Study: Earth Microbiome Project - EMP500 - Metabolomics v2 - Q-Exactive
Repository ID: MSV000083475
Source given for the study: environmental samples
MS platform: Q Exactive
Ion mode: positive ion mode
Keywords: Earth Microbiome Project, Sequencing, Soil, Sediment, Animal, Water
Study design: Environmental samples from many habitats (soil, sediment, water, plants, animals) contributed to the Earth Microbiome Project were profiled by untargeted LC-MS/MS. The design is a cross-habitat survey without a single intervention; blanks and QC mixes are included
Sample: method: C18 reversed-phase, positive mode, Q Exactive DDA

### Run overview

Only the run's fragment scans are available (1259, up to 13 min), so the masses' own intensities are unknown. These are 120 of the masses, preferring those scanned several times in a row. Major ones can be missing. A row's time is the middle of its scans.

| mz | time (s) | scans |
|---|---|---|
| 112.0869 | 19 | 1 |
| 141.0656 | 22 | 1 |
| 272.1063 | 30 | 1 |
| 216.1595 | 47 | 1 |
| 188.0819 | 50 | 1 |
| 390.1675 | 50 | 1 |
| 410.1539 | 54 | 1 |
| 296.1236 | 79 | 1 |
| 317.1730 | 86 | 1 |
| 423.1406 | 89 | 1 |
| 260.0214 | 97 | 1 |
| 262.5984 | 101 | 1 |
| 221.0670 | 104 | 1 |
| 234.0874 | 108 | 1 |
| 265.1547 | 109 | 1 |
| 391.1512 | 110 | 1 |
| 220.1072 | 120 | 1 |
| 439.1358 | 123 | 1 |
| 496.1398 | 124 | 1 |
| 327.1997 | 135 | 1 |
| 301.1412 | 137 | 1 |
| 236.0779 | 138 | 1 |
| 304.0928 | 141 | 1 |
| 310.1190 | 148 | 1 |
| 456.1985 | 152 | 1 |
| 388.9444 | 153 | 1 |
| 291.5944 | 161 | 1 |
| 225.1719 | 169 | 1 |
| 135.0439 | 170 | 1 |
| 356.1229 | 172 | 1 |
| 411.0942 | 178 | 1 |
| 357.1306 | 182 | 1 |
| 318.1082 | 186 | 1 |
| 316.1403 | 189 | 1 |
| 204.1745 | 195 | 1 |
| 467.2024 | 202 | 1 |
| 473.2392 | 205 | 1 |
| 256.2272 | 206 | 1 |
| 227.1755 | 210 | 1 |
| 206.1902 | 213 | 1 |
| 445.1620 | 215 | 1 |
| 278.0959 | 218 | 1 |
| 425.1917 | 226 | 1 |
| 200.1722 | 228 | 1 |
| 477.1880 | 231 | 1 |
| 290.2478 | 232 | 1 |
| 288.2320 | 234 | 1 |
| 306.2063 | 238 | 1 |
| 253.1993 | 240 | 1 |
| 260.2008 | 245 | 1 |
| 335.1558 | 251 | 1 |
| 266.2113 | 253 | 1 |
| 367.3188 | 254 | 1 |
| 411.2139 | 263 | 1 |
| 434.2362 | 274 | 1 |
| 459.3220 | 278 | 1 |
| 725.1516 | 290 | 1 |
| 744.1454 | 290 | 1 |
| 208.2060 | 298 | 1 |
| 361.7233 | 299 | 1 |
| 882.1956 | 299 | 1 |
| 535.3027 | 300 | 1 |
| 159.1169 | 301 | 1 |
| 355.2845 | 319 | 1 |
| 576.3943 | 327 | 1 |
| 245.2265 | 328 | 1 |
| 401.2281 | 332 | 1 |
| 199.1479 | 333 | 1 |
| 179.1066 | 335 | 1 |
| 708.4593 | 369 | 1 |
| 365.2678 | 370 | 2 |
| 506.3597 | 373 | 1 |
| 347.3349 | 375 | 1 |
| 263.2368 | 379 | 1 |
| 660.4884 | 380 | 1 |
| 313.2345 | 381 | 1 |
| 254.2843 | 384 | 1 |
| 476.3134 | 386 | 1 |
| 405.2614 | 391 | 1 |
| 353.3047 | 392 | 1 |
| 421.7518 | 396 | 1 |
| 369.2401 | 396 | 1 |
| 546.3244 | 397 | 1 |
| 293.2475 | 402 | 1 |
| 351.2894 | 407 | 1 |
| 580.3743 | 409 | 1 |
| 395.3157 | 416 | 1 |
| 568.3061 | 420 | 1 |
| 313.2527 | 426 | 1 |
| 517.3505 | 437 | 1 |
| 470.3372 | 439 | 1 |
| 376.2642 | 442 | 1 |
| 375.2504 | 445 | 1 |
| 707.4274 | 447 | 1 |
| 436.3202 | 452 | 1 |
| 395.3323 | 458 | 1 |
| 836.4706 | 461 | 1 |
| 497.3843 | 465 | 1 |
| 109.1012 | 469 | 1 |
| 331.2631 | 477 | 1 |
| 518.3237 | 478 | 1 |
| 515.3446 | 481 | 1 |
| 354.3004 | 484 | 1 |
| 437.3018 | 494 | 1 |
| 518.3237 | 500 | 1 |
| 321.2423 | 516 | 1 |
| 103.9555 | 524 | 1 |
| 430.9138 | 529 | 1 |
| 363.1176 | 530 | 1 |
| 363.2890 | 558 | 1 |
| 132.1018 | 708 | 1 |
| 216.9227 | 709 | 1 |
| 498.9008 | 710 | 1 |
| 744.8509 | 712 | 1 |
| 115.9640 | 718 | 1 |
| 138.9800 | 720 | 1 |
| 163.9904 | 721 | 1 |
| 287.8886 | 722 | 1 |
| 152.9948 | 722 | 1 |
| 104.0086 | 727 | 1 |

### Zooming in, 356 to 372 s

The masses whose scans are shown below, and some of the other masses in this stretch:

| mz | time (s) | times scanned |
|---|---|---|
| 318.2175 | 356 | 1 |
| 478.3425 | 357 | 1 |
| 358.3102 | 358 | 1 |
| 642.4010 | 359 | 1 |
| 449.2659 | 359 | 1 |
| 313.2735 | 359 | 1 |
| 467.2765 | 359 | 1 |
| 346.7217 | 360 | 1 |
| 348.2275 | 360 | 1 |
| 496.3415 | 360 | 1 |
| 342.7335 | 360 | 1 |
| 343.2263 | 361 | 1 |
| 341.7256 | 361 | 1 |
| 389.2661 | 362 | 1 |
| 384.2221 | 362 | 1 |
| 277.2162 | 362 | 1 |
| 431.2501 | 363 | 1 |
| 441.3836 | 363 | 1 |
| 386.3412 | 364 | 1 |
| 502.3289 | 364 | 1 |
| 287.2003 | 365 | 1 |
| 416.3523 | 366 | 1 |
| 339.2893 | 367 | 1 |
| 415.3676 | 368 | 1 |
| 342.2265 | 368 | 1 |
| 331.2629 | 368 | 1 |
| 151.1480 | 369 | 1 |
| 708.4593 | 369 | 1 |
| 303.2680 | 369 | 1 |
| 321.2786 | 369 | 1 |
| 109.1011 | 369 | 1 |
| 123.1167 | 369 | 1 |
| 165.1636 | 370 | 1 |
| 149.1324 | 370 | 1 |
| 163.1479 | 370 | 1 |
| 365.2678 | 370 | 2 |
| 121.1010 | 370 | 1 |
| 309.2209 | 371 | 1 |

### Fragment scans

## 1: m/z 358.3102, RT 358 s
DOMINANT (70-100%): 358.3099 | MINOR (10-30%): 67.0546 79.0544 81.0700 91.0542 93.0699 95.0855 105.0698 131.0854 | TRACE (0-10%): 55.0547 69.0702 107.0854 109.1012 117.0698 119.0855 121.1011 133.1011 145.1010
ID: Best ion formula, uncertain: C24H40NO+. Estimated probability 0.82.
Peaks: 55.0547 C4H7+; 67.0546 C5H7+; 69.0702 C5H9+; 79.0544 C6H7+; 81.0700 C6H9+; 91.0542 C7H7+; 93.0699 C7H9+; 95.0855 C7H11+; 105.0698 C8H9+; 107.0854 C8H11+; 109.1012 C8H13+; 117.0698 C9H9+; 119.0855 C9H11+; 121.1011 C9H13+; 131.0854 C10H11+; 133.1011 C10H13+; 145.1010 C11H13+; 358.3099 C24H40NO+ precursor

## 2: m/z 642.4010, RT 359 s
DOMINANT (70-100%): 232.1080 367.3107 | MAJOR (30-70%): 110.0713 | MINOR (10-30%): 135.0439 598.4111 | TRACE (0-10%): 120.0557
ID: Neutral losses: CO2 to 598.4111. Low-mass fragments fit 120.0557 C6H6N3+, 110.0713 C5H8N3+. Possible markers: 110.0713 (histidine immonium). Tentative formulas, best first: C38H52N5O4+, score 0.17.

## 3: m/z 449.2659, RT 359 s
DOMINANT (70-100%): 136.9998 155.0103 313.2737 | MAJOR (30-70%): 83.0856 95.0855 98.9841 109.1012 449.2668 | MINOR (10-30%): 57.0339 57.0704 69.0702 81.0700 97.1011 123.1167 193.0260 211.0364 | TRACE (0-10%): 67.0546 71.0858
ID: Best ion formula, uncertain: C22H42O7P+. This ion alone may not settle the call. Estimated probability 0.56.
Peaks: 57.0339 C3H5O+; 57.0704 C4H9+; 67.0546 C5H7+; 69.0702 C5H9+; 71.0858 C5H11+; 81.0700 C6H9+; 83.0856 C6H11+; 95.0855 C7H11+; 97.1011 C7H13+; 98.9841 H4O4P+; 109.1012 C8H13+; 123.1167 C9H15+; 136.9998 C3H6O4P+; 155.0103 C3H8O5P+; 193.0260 C6H10O5P+; 211.0364 C6H12O6P+; 313.2737 C19H37O3+ (C3H5O4P lost); 449.2668 C22H42O7P+ precursor

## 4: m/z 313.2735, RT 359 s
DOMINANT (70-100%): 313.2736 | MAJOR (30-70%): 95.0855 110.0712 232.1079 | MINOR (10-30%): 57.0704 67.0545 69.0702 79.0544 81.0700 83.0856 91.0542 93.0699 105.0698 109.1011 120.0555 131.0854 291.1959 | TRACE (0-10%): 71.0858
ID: Composition C19H37O3+; not identified further. Estimated probability 1.00.
Peaks: 57.0704 C4H9+; 67.0545 C5H7+; 69.0702 C5H9+; 71.0858 C5H11+; 79.0544 C6H7+; 81.0700 C6H9+; 83.0856 C6H11+; 91.0542 C7H7+; 93.0699 C7H9+; 95.0855 C7H11+; 105.0698 C8H9+; 109.1011 C8H13+; 131.0854 C10H11+; 313.2736 C19H37O3+ precursor

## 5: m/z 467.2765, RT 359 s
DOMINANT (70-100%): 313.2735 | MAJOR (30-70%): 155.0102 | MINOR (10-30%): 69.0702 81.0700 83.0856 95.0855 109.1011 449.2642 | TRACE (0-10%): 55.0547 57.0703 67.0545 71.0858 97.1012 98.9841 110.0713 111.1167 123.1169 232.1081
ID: Best ion formula, uncertain: C22H44O8P+. Estimated probability 0.68.
Peaks: 55.0547 C4H7+; 57.0703 C4H9+; 67.0545 C5H7+; 69.0702 C5H9+; 71.0858 C5H11+; 81.0700 C6H9+; 83.0856 C6H11+; 95.0855 C7H11+; 97.1012 C7H13+; 98.9841 H4O4P+; 109.1011 C8H13+; 123.1169 C9H15+; 155.0102 C3H8O5P+; 313.2735 C19H37O3+ (C3H7O5P lost)

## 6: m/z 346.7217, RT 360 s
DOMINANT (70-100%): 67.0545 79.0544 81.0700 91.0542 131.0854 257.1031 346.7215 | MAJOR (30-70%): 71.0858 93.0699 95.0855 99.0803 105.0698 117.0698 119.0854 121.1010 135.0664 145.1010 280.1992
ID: Low-mass fragments fit 145.1010 C11H13+, 135.0664 C6H7N4+, 131.0854 C10H11+, 121.1010 C9H13+, 119.0854 C9H11+, 117.0698 C9H9+, 105.0698 C8H9+, 99.0803 C6H11O+, 95.0855 C7H11+, 93.0699 C7H9+, 91.0542 C7H7+, 81.0700 C6H9+, 79.0544 C6H7+, 71.0858 C5H11+, 67.0545 C5H7+. Possible markers: 91.0542 (benzyl or tropylium).

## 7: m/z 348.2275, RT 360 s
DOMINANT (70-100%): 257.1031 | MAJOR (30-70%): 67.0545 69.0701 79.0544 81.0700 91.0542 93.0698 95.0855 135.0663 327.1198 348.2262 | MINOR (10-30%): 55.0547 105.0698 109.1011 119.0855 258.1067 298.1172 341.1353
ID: Low-mass fragments fit 135.0663 C6H7N4+, 119.0855 C9H11+, 109.1011 C8H13+, 105.0698 C8H9+, 95.0855 C7H11+, 93.0698 C7H9+, 91.0542 C7H7+, 81.0700 C6H9+, 79.0544 C6H7+, 69.0701 C5H9+, 67.0545 C5H7+, 55.0547 C4H7+. Possible markers: 91.0542 (benzyl or tropylium).

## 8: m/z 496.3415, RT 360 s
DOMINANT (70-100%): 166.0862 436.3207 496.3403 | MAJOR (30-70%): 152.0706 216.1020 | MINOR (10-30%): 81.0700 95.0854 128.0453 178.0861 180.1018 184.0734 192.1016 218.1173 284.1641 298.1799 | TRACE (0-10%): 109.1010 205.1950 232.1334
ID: Composition C31H46NO4+; not identified further. Estimated probability 0.99.
Peaks: 81.0700 C6H9+; 95.0854 C7H11+; 109.1010 C8H13+; 152.0706 C8H10NO2+; 166.0862 C9H12NO2+; 178.0861 C10H12NO2+; 180.1018 C10H14NO2+; 192.1016 C11H14NO2+; 205.1950 C15H25+; 216.1020 C13H14NO2+; 218.1173 C13H16NO2+; 232.1334 C14H18NO2+; 284.1641 C18H22NO2+; 298.1799 C19H24NO2+ (C12H22O2 lost); 436.3207 C29H42NO2+ (C2H4O2 lost); 496.3403 C31H46NO4+ precursor

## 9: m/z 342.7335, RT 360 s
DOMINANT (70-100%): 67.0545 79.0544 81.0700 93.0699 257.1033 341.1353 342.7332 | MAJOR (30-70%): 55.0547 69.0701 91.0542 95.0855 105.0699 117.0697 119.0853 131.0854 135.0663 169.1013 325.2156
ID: Low-mass fragments fit 135.0663 C6H7N4+, 131.0854 C10H11+, 119.0853 C9H11+, 117.0697 C9H9+, 105.0699 C8H9+, 95.0855 C7H11+, 93.0699 C7H9+, 91.0542 C7H7+, 81.0700 C6H9+, 79.0544 C6H7+, 69.0701 C5H9+, 67.0545 C5H7+. Possible markers: 91.0542 (benzyl or tropylium).

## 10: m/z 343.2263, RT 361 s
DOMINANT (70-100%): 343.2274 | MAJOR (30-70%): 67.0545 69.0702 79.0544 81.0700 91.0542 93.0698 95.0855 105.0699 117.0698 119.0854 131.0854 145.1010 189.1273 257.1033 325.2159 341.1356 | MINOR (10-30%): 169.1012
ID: Composition C22H31O3+; not identified further. Estimated probability 1.00.
Peaks: 67.0545 C5H7+; 69.0702 C5H9+; 79.0544 C6H7+; 81.0700 C6H9+; 91.0542 C7H7+; 93.0698 C7H9+; 95.0855 C7H11+; 105.0699 C8H9+; 117.0698 C9H9+; 119.0854 C9H11+; 131.0854 C10H11+; 145.1010 C11H13+ (C11H18O3 lost); 169.1012 C13H13+ (C9H18O3 lost); 189.1273 C13H17O+ (C9H14O2 lost); 325.2159 C22H29O2+ (H2O lost); 343.2274 C22H31O3+ precursor

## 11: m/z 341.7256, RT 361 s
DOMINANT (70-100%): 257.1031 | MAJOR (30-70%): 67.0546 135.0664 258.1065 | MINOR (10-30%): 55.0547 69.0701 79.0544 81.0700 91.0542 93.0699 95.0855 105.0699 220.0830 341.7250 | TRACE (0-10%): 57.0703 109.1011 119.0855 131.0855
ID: Low-mass fragments fit 135.0664 C6H7N4+, 131.0855 C10H11+, 119.0855 C9H11+, 109.1011 C8H13+, 105.0699 C8H9+, 95.0855 C7H11+, 93.0699 C7H9+, 91.0542 C7H7+, 81.0700 C6H9+, 79.0544 C6H7+, 69.0701 C5H9+, 67.0546 C5H7+, 57.0703 C4H9+. Possible markers: 91.0542 (benzyl or tropylium).

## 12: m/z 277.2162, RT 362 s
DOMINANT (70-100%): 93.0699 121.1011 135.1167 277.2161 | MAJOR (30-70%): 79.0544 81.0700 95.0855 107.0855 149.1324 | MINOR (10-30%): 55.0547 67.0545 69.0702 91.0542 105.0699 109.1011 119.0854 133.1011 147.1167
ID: Composition C18H29O2+; not identified further. Estimated probability 1.00.
Peaks: 55.0547 C4H7+; 67.0545 C5H7+; 69.0702 C5H9+; 79.0544 C6H7+ (C12H22O2 lost); 81.0700 C6H9+ (C12H20O2 lost); 91.0542 C7H7+ (C11H22O2 lost); 93.0699 C7H9+ (C11H20O2 lost); 95.0855 C7H11+ (C11H18O2 lost); 105.0699 C8H9+ (C10H20O2 lost); 107.0855 C8H11+ (C10H18O2 lost); 109.1011 C8H13+ (C10H16O2 lost); 119.0854 C9H11+ (C9H18O2 lost); 121.1011 C9H13+ (C9H16O2 lost); 133.1011 C10H13+ (C8H16O2 lost); 135.1167 C10H15+ (C8H14O2 lost); 147.1167 C11H15+ (C7H14O2 lost); 149.1324 C11H17+ (C7H12O2 lost); 277.2161 C18H29O2+ precursor

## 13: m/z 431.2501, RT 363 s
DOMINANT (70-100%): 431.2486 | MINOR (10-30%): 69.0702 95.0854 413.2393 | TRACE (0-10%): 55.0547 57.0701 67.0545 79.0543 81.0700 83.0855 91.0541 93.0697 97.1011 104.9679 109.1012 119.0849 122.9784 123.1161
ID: Best ion formula, uncertain: C19H35N4O7+. The call may need more than this one scan. Estimated probability 0.68.
Peaks: 55.0547 C4H7+; 57.0701 C4H9+; 67.0545 C5H7+; 69.0702 C5H9+; 79.0543 C6H7+; 81.0700 C6H9+; 83.0855 C6H11+; 91.0541 C7H7+; 93.0697 C7H9+; 95.0854 C7H11+; 97.1011 C7H13+; 109.1012 C8H13+; 119.0849 C9H11+; 123.1161 C9H15+; 413.2393 C19H33N4O6+ (H2O lost); 431.2486 C19H35N4O7+ precursor

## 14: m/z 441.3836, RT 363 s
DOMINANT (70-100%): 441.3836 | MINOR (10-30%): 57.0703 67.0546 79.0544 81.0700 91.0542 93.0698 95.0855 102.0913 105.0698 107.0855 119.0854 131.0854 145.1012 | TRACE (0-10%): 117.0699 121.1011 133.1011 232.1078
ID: Tentative formulas, best first: C29H49N2O+, score 0.66. Top candidate: [M+H]+ of C29H48N2O. If C29H49N2O+: assigned product ions: 145.1012 C11H13+, 133.1011 C10H13+, 131.0854 C10H11+, 121.1011 C9H13+, 119.0854 C9H11+, 117.0699 C9H9+, 107.0855 C8H11+, 105.0698 C8H9+, 102.0913 C5H12NO+, 95.0855 C7H11+, 93.0698 C7H9+, 91.0542 C7H7+, 81.0700 C6H9+, 79.0544 C6H7+, 67.0546 C5H7+, 57.0703 C4H9+.

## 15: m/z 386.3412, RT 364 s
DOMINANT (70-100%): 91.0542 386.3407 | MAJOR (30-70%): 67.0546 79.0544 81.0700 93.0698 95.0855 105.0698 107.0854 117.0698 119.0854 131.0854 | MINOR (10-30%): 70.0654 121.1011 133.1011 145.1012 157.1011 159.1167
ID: Composition C26H44NO+; not identified further. Estimated probability 0.99.
Peaks: 67.0546 C5H7+; 70.0654 C4H8N+; 79.0544 C6H7+; 81.0700 C6H9+; 91.0542 C7H7+; 93.0698 C7H9+; 95.0855 C7H11+; 105.0698 C8H9+; 107.0854 C8H11+; 117.0698 C9H9+; 119.0854 C9H11+; 121.1011 C9H13+; 131.0854 C10H11+; 133.1011 C10H13+; 145.1012 C11H13+; 157.1011 C12H13+; 159.1167 C12H15+; 386.3407 C26H44NO+ precursor

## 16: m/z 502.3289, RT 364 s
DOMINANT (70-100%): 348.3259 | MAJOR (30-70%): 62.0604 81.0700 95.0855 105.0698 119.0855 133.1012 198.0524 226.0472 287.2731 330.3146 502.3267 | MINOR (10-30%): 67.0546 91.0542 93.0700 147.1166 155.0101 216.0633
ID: Best ion formula, uncertain: C26H49NO6P+. This ion alone may not settle the call. Estimated probability 0.88.
Peaks: 62.0604 C2H8NO+; 67.0546 C5H7+; 81.0700 C6H9+; 91.0542 C7H7+; 93.0700 C7H9+; 95.0855 C7H11+; 105.0698 C8H9+; 119.0855 C9H11+; 133.1012 C10H13+; 147.1166 C11H15+; 155.0101 C3H8O5P+; 198.0524 C5H13NO5P+; 216.0633 C5H15NO6P+; 226.0472 C6H13NO6P+; 287.2731 C21H35+; 330.3146 C23H40N+ (C3H9O6P lost); 348.3259 C23H42NO+ (C3H7O5P lost); 502.3267 C26H49NO6P+ precursor

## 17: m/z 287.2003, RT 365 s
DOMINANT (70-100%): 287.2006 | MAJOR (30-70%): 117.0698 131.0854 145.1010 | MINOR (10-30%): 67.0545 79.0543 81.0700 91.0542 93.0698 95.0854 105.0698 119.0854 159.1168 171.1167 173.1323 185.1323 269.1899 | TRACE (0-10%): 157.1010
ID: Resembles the [M+H-H2O]+ spectrum of FA 20:5;O (m/z 301.2162); the precursor differs by -CH2. That gives C19H27O2+. Treat the relationship as a lead only.
Peaks: 67.0545 C5H7+; 79.0543 C6H7+; 81.0700 C6H9+; 91.0542 C7H7+ (C12H20O2 lost); 93.0698 C7H9+ (C12H18O2 lost); 95.0854 C7H11+ (C12H16O2 lost); 105.0698 C8H9+ (C11H18O2 lost); 117.0698 C9H9+ (C10H18O2 lost); 119.0854 C9H11+ (C10H16O2 lost); 131.0854 C10H11+ (C9H16O2 lost); 145.1010 C11H13+ (C8H14O2 lost); 157.1010 C12H13+ (C7H14O2 lost); 159.1168 C12H15+ (C7H12O2 lost); 171.1167 C13H15+ (C6H12O2 lost); 173.1323 C13H17+ (C6H10O2 lost); 185.1323 C14H17+ (C5H10O2 lost); 269.1899 C19H25O+ (H2O lost); 287.2006 C19H27O2+ precursor

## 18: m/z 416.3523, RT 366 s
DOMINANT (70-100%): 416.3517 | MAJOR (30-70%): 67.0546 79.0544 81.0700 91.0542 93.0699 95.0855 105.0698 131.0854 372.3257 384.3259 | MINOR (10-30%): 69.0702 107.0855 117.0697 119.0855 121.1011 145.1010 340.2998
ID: C27H46NO2+; most likely C27H46NO2 as [M]+. No structure assigned. Estimated probability 0.82.
Peaks: 67.0546 C5H7+; 69.0702 C5H9+; 79.0544 C6H7+; 81.0700 C6H9+; 91.0542 C7H7+; 93.0699 C7H9+; 95.0855 C7H11+; 105.0698 C8H9+; 107.0855 C8H11+; 117.0697 C9H9+; 119.0855 C9H11+; 121.1011 C9H13+; 131.0854 C10H11+; 145.1010 C11H13+; 340.2998 C24H38N+ (C3H8O2 lost); 372.3257 C25H42NO+ (C2H4O lost); 384.3259 C26H42NO+ (CH4O lost); 416.3517 C27H46NO2+ precursor

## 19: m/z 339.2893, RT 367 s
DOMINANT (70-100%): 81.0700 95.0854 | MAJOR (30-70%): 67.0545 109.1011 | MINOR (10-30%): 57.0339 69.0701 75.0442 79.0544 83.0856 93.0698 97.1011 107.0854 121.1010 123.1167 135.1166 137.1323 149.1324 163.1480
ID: C21H39O3+; most likely C21H40O4 as [M+H-H2O]+. No structure assigned. Estimated probability 0.95. Likely class: Glycerolipids.
Peaks: 57.0339 C3H5O+; 67.0545 C5H7+; 69.0701 C5H9+; 75.0442 C3H7O2+; 79.0544 C6H7+; 81.0700 C6H9+; 83.0856 C6H11+; 93.0698 C7H9+; 95.0854 C7H11+; 97.1011 C7H13+; 107.0854 C8H11+; 109.1011 C8H13+; 121.1010 C9H13+; 123.1167 C9H15+; 135.1166 C10H15+; 137.1323 C10H17+; 149.1324 C11H17+ (C10H22O3 lost); 163.1480 C12H19+ (C9H20O3 lost)

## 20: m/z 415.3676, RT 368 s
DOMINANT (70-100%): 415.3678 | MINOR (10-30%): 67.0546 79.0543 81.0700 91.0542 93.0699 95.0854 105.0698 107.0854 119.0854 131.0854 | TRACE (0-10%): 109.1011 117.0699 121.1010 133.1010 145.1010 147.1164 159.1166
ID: Precursor ion composition C27H47N2O+; no structure assigned.
Peaks: 67.0546 C5H7+; 79.0543 C6H7+; 81.0700 C6H9+; 91.0542 C7H7+; 93.0699 C7H9+; 95.0854 C7H11+; 105.0698 C8H9+; 107.0854 C8H11+; 109.1011 C8H13+; 117.0699 C9H9+; 119.0854 C9H11+; 121.1010 C9H13+; 131.0854 C10H11+; 133.1010 C10H13+; 145.1010 C11H13+; 147.1164 C11H15+; 159.1166 C12H15+; 415.3678 C27H47N2O+ precursor

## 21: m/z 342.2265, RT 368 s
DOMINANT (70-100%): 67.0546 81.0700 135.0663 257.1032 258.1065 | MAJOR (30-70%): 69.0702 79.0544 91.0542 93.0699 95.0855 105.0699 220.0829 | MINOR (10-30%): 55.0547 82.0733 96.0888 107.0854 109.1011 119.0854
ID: Low-mass fragments fit 135.0663 C6H7N4+, 119.0854 C9H11+, 109.1011 C8H13+, 107.0854 C8H11+, 105.0699 C8H9+, 95.0855 C7H11+, 93.0699 C7H9+, 91.0542 C7H7+, 81.0700 C6H9+, 79.0544 C6H7+, 69.0702 C5H9+, 67.0546 C5H7+. Possible markers: 91.0542 (benzyl or tropylium).

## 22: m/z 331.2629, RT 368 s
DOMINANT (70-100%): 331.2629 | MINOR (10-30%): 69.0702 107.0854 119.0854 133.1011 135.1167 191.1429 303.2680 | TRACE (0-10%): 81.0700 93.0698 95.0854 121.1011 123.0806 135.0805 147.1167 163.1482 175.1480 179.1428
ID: Composition C22H35O2+; not identified further. Estimated probability 1.00.
Peaks: 69.0702 C5H9+; 81.0700 C6H9+; 93.0698 C7H9+; 95.0854 C7H11+; 107.0854 C8H11+; 119.0854 C9H11+; 121.1011 C9H13+; 123.0806 C8H11O+; 133.1011 C10H13+ (C12H22O2 lost); 135.0805 C9H11O+ (C13H24O lost); 135.1167 C10H15+ (C12H20O2 lost); 147.1167 C11H15+ (C11H20O2 lost); 163.1482 C12H19+ (C10H16O2 lost); 175.1480 C13H19+ (C9H16O2 lost); 179.1428 C12H19O+ (C10H16O lost); 191.1429 C13H19O+ (C9H16O lost); 303.2680 C21H35O+ (CO lost); 331.2629 C22H35O2+ precursor

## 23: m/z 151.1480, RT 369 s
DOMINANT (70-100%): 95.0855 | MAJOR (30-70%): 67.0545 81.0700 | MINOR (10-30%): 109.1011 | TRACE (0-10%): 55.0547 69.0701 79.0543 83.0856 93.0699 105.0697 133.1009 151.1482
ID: Composition C11H19+; not identified further. Estimated probability 1.00.
Peaks: 67.0545 C5H7+ (C6H12 lost); 69.0701 C5H9+ (C6H10 lost); 79.0543 C6H7+ (C5H12 lost); 81.0700 C6H9+ (C5H10 lost); 95.0855 C7H11+ (C4H8 lost); 109.1011 C8H13+ (C3H6 lost); 151.1482 C11H19+ precursor

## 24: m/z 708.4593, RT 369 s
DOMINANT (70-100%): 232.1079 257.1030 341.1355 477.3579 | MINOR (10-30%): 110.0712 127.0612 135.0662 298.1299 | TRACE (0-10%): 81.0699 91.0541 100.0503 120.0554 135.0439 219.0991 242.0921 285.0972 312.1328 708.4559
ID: Low-mass fragments fit 135.0662 C6H7N4+, 120.0554 C6H6N3+, 110.0712 C5H8N3+. Possible markers: 110.0712 (histidine immonium).

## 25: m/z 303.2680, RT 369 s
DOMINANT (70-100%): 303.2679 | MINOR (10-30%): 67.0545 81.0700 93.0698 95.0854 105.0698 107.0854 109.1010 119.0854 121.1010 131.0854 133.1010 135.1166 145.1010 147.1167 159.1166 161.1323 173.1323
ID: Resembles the [M+H-H2O]+ spectrum of FA 20:3 (m/z 289.2526); the precursor differs by +CH2. Ion formula C21H35O+. Most simply one more CH2 (methylated form or homolog), position undetermined.
Peaks: 67.0545 C5H7+; 81.0700 C6H9+; 93.0698 C7H9+; 95.0854 C7H11+; 105.0698 C8H9+ (C13H26O lost); 107.0854 C8H11+ (C13H24O lost); 109.1010 C8H13+ (C13H22O lost); 119.0854 C9H11+ (C12H24O lost); 121.1010 C9H13+ (C12H22O lost); 131.0854 C10H11+ (C11H24O lost); 133.1010 C10H13+ (C11H22O lost); 135.1166 C10H15+ (C11H20O lost); 145.1010 C11H13+ (C10H22O lost); 147.1167 C11H15+ (C10H20O lost); 159.1166 C12H15+ (C9H20O lost); 161.1323 C12H17+ (C9H18O lost); 173.1323 C13H17+ (C8H18O lost); 303.2679 C21H35O+ precursor

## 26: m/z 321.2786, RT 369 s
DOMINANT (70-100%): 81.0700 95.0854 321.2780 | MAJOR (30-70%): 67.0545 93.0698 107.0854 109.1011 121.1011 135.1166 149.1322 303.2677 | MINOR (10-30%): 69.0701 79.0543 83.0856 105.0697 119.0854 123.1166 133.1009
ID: Tentatively the lipid FA 21:3 (C21H36O2, [M+H]+). Estimated probability 0.56.
Peaks: 67.0545 C5H7+; 69.0701 C5H9+; 79.0543 C6H7+; 81.0700 C6H9+; 83.0856 C6H11+; 93.0698 C7H9+; 95.0854 C7H11+; 105.0697 C8H9+; 107.0854 C8H11+; 109.1011 C8H13+; 119.0854 C9H11+; 121.1011 C9H13+; 123.1166 C9H15+ (C12H22O2 lost); 133.1009 C10H13+ (C11H24O2 lost); 135.1166 C10H15+ (C11H22O2 lost); 149.1322 C11H17+ (C10H20O2 lost); 303.2677 C21H35O+ (H2O lost); 321.2780 C21H37O2+ precursor

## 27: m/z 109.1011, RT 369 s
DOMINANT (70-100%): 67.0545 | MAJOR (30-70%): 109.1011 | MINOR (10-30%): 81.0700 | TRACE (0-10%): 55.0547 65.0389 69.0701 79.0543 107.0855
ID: Composition C8H13+; not identified further. Estimated probability 1.00.
Peaks: 55.0547 C4H7+ (C4H6 lost); 67.0545 C5H7+ (C3H6 lost); 81.0700 C6H9+ (C2H4 lost); 109.1011 C8H13+ precursor

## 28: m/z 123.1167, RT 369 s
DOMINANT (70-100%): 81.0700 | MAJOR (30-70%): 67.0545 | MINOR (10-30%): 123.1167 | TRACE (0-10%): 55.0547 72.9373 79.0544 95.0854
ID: Composition C9H15+; not identified further. Estimated probability 1.00.
Peaks: 67.0545 C5H7+ (C4H8 lost); 79.0544 C6H7+ (C3H8 lost); 81.0700 C6H9+ (C3H6 lost); 95.0854 C7H11+ (C2H4 lost); 123.1167 C9H15+ precursor

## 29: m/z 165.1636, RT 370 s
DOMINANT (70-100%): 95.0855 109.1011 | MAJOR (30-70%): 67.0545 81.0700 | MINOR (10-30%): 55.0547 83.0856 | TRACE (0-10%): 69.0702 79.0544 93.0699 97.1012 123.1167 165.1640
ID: Composition C12H21+; not identified further. Estimated probability 1.00.
Peaks: 55.0547 C4H7+ (C8H14 lost); 67.0545 C5H7+ (C7H14 lost); 69.0702 C5H9+ (C7H12 lost); 81.0700 C6H9+ (C6H12 lost); 83.0856 C6H11+ (C6H10 lost); 95.0855 C7H11+ (C5H10 lost); 109.1011 C8H13+ (C4H8 lost); 123.1167 C9H15+ (C3H6 lost); 165.1640 C12H21+ precursor

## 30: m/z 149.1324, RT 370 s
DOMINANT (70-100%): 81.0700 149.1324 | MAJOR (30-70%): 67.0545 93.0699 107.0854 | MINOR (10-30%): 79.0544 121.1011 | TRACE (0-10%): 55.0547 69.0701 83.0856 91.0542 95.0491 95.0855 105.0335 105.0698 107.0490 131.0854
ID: Composition C11H17+; not identified further. Estimated probability 1.00.
Peaks: 55.0547 C4H7+ (C7H10 lost); 67.0545 C5H7+ (C6H10 lost); 69.0701 C5H9+ (C6H8 lost); 79.0544 C6H7+ (C5H10 lost); 81.0700 C6H9+ (C5H8 lost); 83.0856 C6H11+ (C5H6 lost); 91.0542 C7H7+ (C4H10 lost); 93.0699 C7H9+ (C4H8 lost); 95.0855 C7H11+ (C4H6 lost); 107.0854 C8H11+ (C3H6 lost); 121.1011 C9H13+ (C2H4 lost); 149.1324 C11H17+ precursor

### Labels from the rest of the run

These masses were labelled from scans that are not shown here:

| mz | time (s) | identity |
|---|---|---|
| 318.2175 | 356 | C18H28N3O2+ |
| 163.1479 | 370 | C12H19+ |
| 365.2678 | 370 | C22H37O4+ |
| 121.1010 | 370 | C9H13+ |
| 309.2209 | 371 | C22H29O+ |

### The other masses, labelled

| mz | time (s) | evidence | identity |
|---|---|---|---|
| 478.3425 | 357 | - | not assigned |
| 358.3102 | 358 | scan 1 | tentatively C24H40NO+ |
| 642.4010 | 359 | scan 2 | not assigned |
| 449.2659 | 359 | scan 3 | tentatively C22H42O7P+ |
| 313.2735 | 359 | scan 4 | C19H37O3+ |
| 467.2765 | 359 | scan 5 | tentatively C22H44O8P+ |
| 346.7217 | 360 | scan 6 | not assigned |
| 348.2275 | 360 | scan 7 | not assigned |
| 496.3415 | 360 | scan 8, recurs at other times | C31H46NO4+ (perhaps background, or a peak's tail) |
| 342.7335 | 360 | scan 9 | not assigned |
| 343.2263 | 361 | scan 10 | C22H31O3+ |
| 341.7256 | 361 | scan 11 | not assigned |
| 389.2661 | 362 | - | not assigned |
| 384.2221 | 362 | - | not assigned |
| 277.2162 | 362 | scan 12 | C18H29O2+ |
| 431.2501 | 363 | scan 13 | tentatively C19H35N4O7+ |
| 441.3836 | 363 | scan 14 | not assigned |
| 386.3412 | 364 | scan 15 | C26H44NO+ |
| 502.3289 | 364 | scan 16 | tentatively C26H49NO6P+ |
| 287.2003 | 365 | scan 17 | C19H27O2+ |
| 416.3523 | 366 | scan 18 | probably C27H46NO2 [M]+ |
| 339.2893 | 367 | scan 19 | probably C21H40O4 [M+H-H2O]+ |
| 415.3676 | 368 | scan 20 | C27H47N2O+ |
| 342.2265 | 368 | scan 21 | not assigned |
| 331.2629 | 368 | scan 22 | C22H35O2+ |
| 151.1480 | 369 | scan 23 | C11H19+ |
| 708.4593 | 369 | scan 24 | not assigned |
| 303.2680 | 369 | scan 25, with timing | probably [M+H-H2O]+ of the molecule that gives 321.2786 (tentatively FA 21:3) |
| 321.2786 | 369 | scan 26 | tentatively FA 21:3, C21H36O2 [M+H]+ |
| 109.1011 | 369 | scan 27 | C8H13+ |
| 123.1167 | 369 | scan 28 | C9H15+ |
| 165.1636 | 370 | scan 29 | C12H21+ |
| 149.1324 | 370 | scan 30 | C11H17+ |

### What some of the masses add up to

- At 369 s, 2 masses probably come from one molecule, tentatively FA 21:3 (C21H36O2): 321.2786 [M+H]+ and 303.2680 [M+H-H2O]+.